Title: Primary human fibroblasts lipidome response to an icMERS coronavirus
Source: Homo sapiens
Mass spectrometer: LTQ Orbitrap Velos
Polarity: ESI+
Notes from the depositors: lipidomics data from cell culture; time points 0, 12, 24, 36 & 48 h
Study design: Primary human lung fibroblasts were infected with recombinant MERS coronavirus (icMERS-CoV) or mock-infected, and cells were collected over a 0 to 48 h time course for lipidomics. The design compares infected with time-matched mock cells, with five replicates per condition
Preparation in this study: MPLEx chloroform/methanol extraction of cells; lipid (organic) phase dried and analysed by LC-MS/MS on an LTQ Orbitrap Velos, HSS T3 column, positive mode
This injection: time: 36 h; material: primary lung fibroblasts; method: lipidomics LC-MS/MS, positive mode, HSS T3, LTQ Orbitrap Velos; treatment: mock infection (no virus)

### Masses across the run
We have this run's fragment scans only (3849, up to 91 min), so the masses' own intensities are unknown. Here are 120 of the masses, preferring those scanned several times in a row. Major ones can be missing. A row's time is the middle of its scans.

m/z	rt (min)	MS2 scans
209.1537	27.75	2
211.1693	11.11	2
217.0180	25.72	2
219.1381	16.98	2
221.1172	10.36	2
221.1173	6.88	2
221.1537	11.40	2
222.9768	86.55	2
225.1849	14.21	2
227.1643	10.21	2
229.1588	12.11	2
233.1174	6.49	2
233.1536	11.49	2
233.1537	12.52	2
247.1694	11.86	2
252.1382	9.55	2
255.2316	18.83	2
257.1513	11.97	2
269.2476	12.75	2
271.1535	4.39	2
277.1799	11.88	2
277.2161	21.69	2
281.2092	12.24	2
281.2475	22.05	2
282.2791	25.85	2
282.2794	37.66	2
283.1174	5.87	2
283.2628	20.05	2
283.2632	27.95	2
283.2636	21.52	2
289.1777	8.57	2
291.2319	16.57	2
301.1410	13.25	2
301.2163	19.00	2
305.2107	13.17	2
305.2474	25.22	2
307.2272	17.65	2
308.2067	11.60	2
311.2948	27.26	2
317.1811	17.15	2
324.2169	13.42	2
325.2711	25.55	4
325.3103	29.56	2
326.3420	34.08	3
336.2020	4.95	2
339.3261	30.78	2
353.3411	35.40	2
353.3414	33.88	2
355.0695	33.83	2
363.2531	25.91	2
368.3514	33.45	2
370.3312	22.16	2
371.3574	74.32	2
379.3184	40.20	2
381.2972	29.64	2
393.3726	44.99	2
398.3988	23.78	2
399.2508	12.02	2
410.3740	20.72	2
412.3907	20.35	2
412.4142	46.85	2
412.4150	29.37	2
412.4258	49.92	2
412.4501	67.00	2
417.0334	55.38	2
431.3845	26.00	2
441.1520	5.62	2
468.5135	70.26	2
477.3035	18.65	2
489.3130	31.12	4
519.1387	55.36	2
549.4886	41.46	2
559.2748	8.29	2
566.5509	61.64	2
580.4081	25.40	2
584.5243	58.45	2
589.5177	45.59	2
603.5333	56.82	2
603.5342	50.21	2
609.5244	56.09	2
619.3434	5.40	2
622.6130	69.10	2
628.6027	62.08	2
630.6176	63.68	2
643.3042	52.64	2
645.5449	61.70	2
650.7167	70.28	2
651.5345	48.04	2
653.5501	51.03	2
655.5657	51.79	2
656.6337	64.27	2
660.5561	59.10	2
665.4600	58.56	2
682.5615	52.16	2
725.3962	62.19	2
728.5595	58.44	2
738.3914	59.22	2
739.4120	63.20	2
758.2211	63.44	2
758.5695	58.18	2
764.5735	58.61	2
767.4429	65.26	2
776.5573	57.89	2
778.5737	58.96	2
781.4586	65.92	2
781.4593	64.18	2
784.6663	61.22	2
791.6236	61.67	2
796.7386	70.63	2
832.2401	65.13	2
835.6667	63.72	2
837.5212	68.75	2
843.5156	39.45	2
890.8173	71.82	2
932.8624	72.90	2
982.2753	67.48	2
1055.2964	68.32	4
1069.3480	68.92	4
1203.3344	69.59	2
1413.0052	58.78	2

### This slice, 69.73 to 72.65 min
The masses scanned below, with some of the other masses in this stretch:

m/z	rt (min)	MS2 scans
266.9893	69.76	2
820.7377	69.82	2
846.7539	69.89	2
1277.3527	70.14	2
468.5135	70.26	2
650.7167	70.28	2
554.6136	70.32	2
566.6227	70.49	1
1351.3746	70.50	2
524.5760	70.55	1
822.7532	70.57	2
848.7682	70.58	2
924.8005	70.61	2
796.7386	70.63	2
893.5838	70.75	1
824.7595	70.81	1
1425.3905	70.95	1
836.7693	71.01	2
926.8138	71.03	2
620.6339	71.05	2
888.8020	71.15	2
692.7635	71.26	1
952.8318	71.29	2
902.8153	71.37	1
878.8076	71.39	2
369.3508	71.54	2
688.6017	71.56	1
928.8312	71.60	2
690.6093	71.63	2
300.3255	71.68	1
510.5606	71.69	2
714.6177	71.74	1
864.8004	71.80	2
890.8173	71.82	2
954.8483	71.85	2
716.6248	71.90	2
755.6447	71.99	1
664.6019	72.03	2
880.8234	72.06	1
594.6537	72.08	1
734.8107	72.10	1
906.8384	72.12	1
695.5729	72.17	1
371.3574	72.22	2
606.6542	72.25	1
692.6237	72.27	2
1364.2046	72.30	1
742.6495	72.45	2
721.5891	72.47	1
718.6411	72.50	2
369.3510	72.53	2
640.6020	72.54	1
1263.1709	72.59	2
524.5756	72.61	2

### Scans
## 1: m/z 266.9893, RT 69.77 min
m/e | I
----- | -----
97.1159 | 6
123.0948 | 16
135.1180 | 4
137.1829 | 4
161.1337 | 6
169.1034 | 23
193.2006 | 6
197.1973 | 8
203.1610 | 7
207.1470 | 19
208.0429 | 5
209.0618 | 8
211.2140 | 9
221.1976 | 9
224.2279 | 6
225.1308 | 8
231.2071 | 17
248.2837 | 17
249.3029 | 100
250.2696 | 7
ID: Reads as inorganic or metal-containing ion. A better scan would help confirm this. Estimated probability 0.78.

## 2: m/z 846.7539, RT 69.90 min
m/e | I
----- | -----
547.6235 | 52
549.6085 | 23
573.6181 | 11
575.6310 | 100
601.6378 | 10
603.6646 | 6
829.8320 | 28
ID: Ion formula probably C53H100NO6+.

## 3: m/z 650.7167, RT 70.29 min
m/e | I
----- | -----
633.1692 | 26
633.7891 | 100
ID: Reads as inorganic or metal-containing ion. A better scan would help confirm this. Estimated probability 0.78.

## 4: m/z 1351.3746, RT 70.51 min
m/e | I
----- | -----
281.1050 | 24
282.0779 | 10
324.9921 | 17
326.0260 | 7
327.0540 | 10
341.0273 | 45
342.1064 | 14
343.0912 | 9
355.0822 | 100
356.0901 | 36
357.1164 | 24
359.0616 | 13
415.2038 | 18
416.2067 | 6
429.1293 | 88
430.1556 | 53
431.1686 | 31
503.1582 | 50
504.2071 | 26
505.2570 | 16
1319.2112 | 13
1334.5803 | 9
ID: Reads as siloxane background ion. A better scan would help confirm this. Estimated probability 0.93.

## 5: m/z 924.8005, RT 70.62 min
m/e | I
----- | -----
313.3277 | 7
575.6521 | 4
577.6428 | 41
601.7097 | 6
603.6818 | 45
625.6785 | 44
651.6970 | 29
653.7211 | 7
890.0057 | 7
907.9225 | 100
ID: Ion formula probably C59H106NO6+. Much of the strong signal is not assigned to this ion.

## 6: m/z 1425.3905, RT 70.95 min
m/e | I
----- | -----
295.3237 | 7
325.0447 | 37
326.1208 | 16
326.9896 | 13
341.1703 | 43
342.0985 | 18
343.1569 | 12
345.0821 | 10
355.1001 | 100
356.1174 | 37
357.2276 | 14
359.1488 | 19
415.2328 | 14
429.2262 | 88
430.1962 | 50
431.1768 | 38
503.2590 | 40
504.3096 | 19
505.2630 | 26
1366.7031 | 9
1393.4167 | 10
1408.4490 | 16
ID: Reads as siloxane background ion. A better scan would help confirm this. Estimated probability 0.93.

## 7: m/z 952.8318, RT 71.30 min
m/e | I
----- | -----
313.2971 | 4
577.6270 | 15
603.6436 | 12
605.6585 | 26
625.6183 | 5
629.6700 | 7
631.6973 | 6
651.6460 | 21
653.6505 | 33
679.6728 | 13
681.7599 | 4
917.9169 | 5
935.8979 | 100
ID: Ion formula probably C61H110NO6+. A better scan would help confirm this.

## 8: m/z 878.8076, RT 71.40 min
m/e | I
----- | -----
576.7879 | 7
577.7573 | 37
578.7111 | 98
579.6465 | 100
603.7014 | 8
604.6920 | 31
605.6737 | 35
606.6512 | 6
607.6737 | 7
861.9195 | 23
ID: Composition C55H106NO6+; not identified further. The selected precursor is its M+2 isotope peak.

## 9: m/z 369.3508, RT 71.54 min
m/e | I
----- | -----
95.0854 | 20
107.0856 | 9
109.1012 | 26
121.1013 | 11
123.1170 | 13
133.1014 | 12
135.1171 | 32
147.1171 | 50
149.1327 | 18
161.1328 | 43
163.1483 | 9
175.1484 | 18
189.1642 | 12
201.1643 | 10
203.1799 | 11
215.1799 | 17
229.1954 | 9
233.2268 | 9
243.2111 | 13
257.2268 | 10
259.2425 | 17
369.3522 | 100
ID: Composition C27H45+; not identified further. Estimated probability 1.00. Likely class: Steroids and steroid derivatives.

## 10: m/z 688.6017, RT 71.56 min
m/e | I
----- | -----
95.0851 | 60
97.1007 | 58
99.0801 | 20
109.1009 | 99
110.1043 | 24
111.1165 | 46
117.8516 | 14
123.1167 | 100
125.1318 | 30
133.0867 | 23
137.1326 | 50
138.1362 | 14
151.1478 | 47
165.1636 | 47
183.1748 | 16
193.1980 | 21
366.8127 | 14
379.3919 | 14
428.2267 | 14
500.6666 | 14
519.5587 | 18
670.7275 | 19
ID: Assigned product ions: 165.1636 C12H21+, 137.1326 C10H17+, 123.1167 C9H15+, 109.1009 C8H13+, 97.1007 C7H13+, 95.0851 C7H11+. Ion formula probably C47H78NO2+. Estimated probability 0.51.

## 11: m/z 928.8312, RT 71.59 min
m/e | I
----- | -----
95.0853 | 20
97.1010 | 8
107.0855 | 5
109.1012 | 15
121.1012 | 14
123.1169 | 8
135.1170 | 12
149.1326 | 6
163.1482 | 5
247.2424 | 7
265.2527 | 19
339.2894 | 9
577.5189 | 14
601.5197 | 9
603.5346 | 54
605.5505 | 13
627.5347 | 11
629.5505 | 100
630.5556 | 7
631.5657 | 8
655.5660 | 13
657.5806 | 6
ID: Level 3: TG 56:4 | C59H106O6 | [M+NH4]+.

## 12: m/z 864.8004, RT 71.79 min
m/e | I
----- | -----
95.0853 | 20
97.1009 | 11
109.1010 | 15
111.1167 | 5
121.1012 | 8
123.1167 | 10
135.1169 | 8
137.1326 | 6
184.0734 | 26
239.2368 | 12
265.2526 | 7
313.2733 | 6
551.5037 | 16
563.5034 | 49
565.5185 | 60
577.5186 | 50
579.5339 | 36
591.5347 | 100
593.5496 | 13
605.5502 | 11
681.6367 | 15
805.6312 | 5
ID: Level 3: TG 51:1 | C54H102O6 | [M+NH4]+.

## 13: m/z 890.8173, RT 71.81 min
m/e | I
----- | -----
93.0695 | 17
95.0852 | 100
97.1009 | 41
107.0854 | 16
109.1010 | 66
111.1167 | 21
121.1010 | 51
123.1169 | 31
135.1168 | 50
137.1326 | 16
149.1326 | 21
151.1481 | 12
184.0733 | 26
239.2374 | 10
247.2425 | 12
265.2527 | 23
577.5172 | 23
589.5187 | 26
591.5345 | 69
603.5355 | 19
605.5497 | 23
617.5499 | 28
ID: Peaks explained: 591.5345 C38H71O4+, 95.0852 C7H11+. Level 3: TG 53:2 | C56H104O6 | [M+NH4]+.

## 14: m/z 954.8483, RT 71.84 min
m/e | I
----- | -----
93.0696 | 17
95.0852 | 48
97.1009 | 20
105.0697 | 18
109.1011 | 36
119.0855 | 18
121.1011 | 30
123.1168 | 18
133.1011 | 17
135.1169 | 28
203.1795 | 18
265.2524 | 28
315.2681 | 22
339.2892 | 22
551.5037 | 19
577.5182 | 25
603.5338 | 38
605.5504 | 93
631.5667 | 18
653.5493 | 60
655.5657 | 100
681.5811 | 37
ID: Assigned ions: 655.5657 C43H75O4+, 653.5493 C43H73O4+, 605.5504 C39H73O4+. Level 3: TG 58:5 | C61H108O6 | [M+NH4]+.

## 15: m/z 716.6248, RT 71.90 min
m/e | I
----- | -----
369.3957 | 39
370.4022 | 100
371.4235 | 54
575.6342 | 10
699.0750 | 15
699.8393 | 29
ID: Ion formula probably C49H80NO2+. The selected precursor is its M+2 isotope peak.

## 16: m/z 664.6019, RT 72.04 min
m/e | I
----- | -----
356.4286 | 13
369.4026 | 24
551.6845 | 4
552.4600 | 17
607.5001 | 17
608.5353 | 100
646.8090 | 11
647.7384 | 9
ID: Reads as inorganic or metal-containing ion. Estimated probability 0.65.

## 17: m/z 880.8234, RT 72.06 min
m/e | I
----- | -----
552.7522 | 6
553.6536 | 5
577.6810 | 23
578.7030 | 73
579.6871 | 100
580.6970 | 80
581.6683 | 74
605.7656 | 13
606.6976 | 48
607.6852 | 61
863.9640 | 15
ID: Ion formula probably C55H108NO6+. The selected precursor is its M+2 isotope peak.

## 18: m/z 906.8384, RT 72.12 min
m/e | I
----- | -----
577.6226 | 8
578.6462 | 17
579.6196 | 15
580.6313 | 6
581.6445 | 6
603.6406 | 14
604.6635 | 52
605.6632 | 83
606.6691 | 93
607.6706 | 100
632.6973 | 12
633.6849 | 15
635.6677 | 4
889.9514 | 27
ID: Ion formula probably C57H110NO6+. The selected precursor is its M+2 isotope peak.

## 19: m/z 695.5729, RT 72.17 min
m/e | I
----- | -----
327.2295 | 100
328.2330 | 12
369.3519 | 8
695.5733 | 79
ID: Assigned product ions: 369.3519 C27H45+, 327.2295 C20H32NaO2+. Probably CE 20:4, C47H76O2, as [M+Na]+. Estimated probability 0.80.

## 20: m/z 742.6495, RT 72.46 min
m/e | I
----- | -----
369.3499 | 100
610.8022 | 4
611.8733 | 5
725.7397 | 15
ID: [M+NH4]+ of CE 24:6, C51H80O2 (rule-based lipid annotation).

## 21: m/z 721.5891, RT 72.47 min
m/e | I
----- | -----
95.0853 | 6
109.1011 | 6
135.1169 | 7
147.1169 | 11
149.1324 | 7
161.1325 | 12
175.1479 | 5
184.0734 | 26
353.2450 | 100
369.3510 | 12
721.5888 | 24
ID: Fragments: 369.3510 C27H45+, 353.2450 C22H34NaO2+, 161.1325 C12H17+, 149.1324 C11H17+, 147.1169 C11H15+, 135.1169 C10H15+. A weak lead: CE 22:5, C49H78O2, [M+Na]+. Estimated probability 0.63.

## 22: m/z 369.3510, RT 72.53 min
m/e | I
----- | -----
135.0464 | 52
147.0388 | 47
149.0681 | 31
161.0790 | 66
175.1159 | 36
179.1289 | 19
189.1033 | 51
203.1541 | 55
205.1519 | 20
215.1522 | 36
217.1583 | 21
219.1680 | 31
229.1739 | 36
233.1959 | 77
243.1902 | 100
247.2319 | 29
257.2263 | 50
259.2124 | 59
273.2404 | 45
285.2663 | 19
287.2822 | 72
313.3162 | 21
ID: Composition C27H45+; not identified further. A better scan would help confirm this. Much of the strong signal is not assigned to this ion.

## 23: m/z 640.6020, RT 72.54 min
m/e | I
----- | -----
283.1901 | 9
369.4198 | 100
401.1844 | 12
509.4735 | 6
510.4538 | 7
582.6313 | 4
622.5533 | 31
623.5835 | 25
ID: Ion formula probably C43H78NO2+. A better scan would help confirm this. Much of the strong signal is not assigned to this ion.

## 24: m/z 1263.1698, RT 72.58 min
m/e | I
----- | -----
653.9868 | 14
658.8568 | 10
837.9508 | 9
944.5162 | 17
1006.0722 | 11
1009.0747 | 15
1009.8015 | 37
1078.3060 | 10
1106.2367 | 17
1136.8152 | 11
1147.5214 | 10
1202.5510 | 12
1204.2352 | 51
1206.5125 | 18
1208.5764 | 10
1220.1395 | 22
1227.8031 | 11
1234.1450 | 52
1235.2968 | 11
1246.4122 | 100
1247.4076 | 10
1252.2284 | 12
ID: Ion formula probably C86H152NO4+. This ion alone may not settle the call. Much of the strong signal is not assigned to this ion.

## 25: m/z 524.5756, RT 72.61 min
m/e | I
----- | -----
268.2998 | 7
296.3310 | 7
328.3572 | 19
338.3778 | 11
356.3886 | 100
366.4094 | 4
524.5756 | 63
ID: Peaks explained: 356.3886 C23H50NO+, 338.3778 C23H48N+, 328.3572 C21H46NO+, 268.2998 C18H38N+. Composition C35H74NO+; not identified further. Estimated probability 0.98.

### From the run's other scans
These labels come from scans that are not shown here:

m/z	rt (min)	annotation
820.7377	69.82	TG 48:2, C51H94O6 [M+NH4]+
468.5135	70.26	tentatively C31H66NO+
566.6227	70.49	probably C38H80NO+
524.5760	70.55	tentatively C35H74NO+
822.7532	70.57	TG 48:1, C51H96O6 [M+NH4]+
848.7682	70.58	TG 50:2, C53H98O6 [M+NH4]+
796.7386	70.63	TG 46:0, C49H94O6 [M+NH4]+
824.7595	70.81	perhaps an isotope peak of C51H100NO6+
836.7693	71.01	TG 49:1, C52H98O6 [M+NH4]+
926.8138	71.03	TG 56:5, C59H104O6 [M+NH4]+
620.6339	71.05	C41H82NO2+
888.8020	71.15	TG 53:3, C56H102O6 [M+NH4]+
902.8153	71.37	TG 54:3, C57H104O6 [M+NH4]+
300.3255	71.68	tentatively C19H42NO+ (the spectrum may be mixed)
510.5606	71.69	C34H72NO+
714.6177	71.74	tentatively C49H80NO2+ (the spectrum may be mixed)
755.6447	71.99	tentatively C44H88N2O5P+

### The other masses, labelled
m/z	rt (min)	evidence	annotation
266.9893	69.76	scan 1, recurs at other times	probably an inorganic or metal-containing ion (perhaps background, or a peak's tail)
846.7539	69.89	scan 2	tentatively C53H100NO6+
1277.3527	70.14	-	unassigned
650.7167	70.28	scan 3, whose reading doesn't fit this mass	unassigned
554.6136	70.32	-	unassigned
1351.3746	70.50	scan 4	probably a siloxane background ion
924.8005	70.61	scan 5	tentatively C59H106NO6+ (the spectrum may be mixed)
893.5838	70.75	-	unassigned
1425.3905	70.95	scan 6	probably a siloxane background ion
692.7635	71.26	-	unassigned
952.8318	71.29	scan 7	tentatively C61H110NO6+
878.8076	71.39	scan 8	perhaps an isotope peak of C55H106NO6+
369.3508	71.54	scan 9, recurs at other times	C27H45+ (perhaps background, or a peak's tail)
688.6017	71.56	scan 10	tentatively C47H78NO2+
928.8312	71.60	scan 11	TG 56:4, C59H106O6 [M+NH4]+
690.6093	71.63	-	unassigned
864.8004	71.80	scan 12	TG 51:1, C54H102O6 [M+NH4]+
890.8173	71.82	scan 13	TG 53:2, C56H104O6 [M+NH4]+
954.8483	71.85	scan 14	TG 58:5, C61H108O6 [M+NH4]+
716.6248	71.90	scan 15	perhaps an isotope peak of C49H80NO2+
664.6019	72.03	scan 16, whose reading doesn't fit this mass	unassigned
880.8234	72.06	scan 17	perhaps an isotope peak of C55H108NO6+
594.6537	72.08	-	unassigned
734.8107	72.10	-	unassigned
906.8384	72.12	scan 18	perhaps an isotope peak of C57H110NO6+
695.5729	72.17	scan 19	likely CE 20:4, C47H76O2 [M+Na]+
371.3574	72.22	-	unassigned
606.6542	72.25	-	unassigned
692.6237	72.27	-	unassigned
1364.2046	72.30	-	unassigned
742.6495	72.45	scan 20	CE 24:6, C51H80O2 [M+NH4]+
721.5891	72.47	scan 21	tentatively CE 22:5, C49H78O2 [M+Na]+
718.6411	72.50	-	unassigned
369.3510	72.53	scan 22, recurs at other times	probably C27H45+ (the spectrum may be mixed) (perhaps background, or a peak's tail)
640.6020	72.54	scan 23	tentatively C43H78NO2+ (the spectrum may be mixed)
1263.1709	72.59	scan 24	tentatively C86H152NO4+ (the spectrum may be mixed)
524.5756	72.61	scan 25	C35H74NO+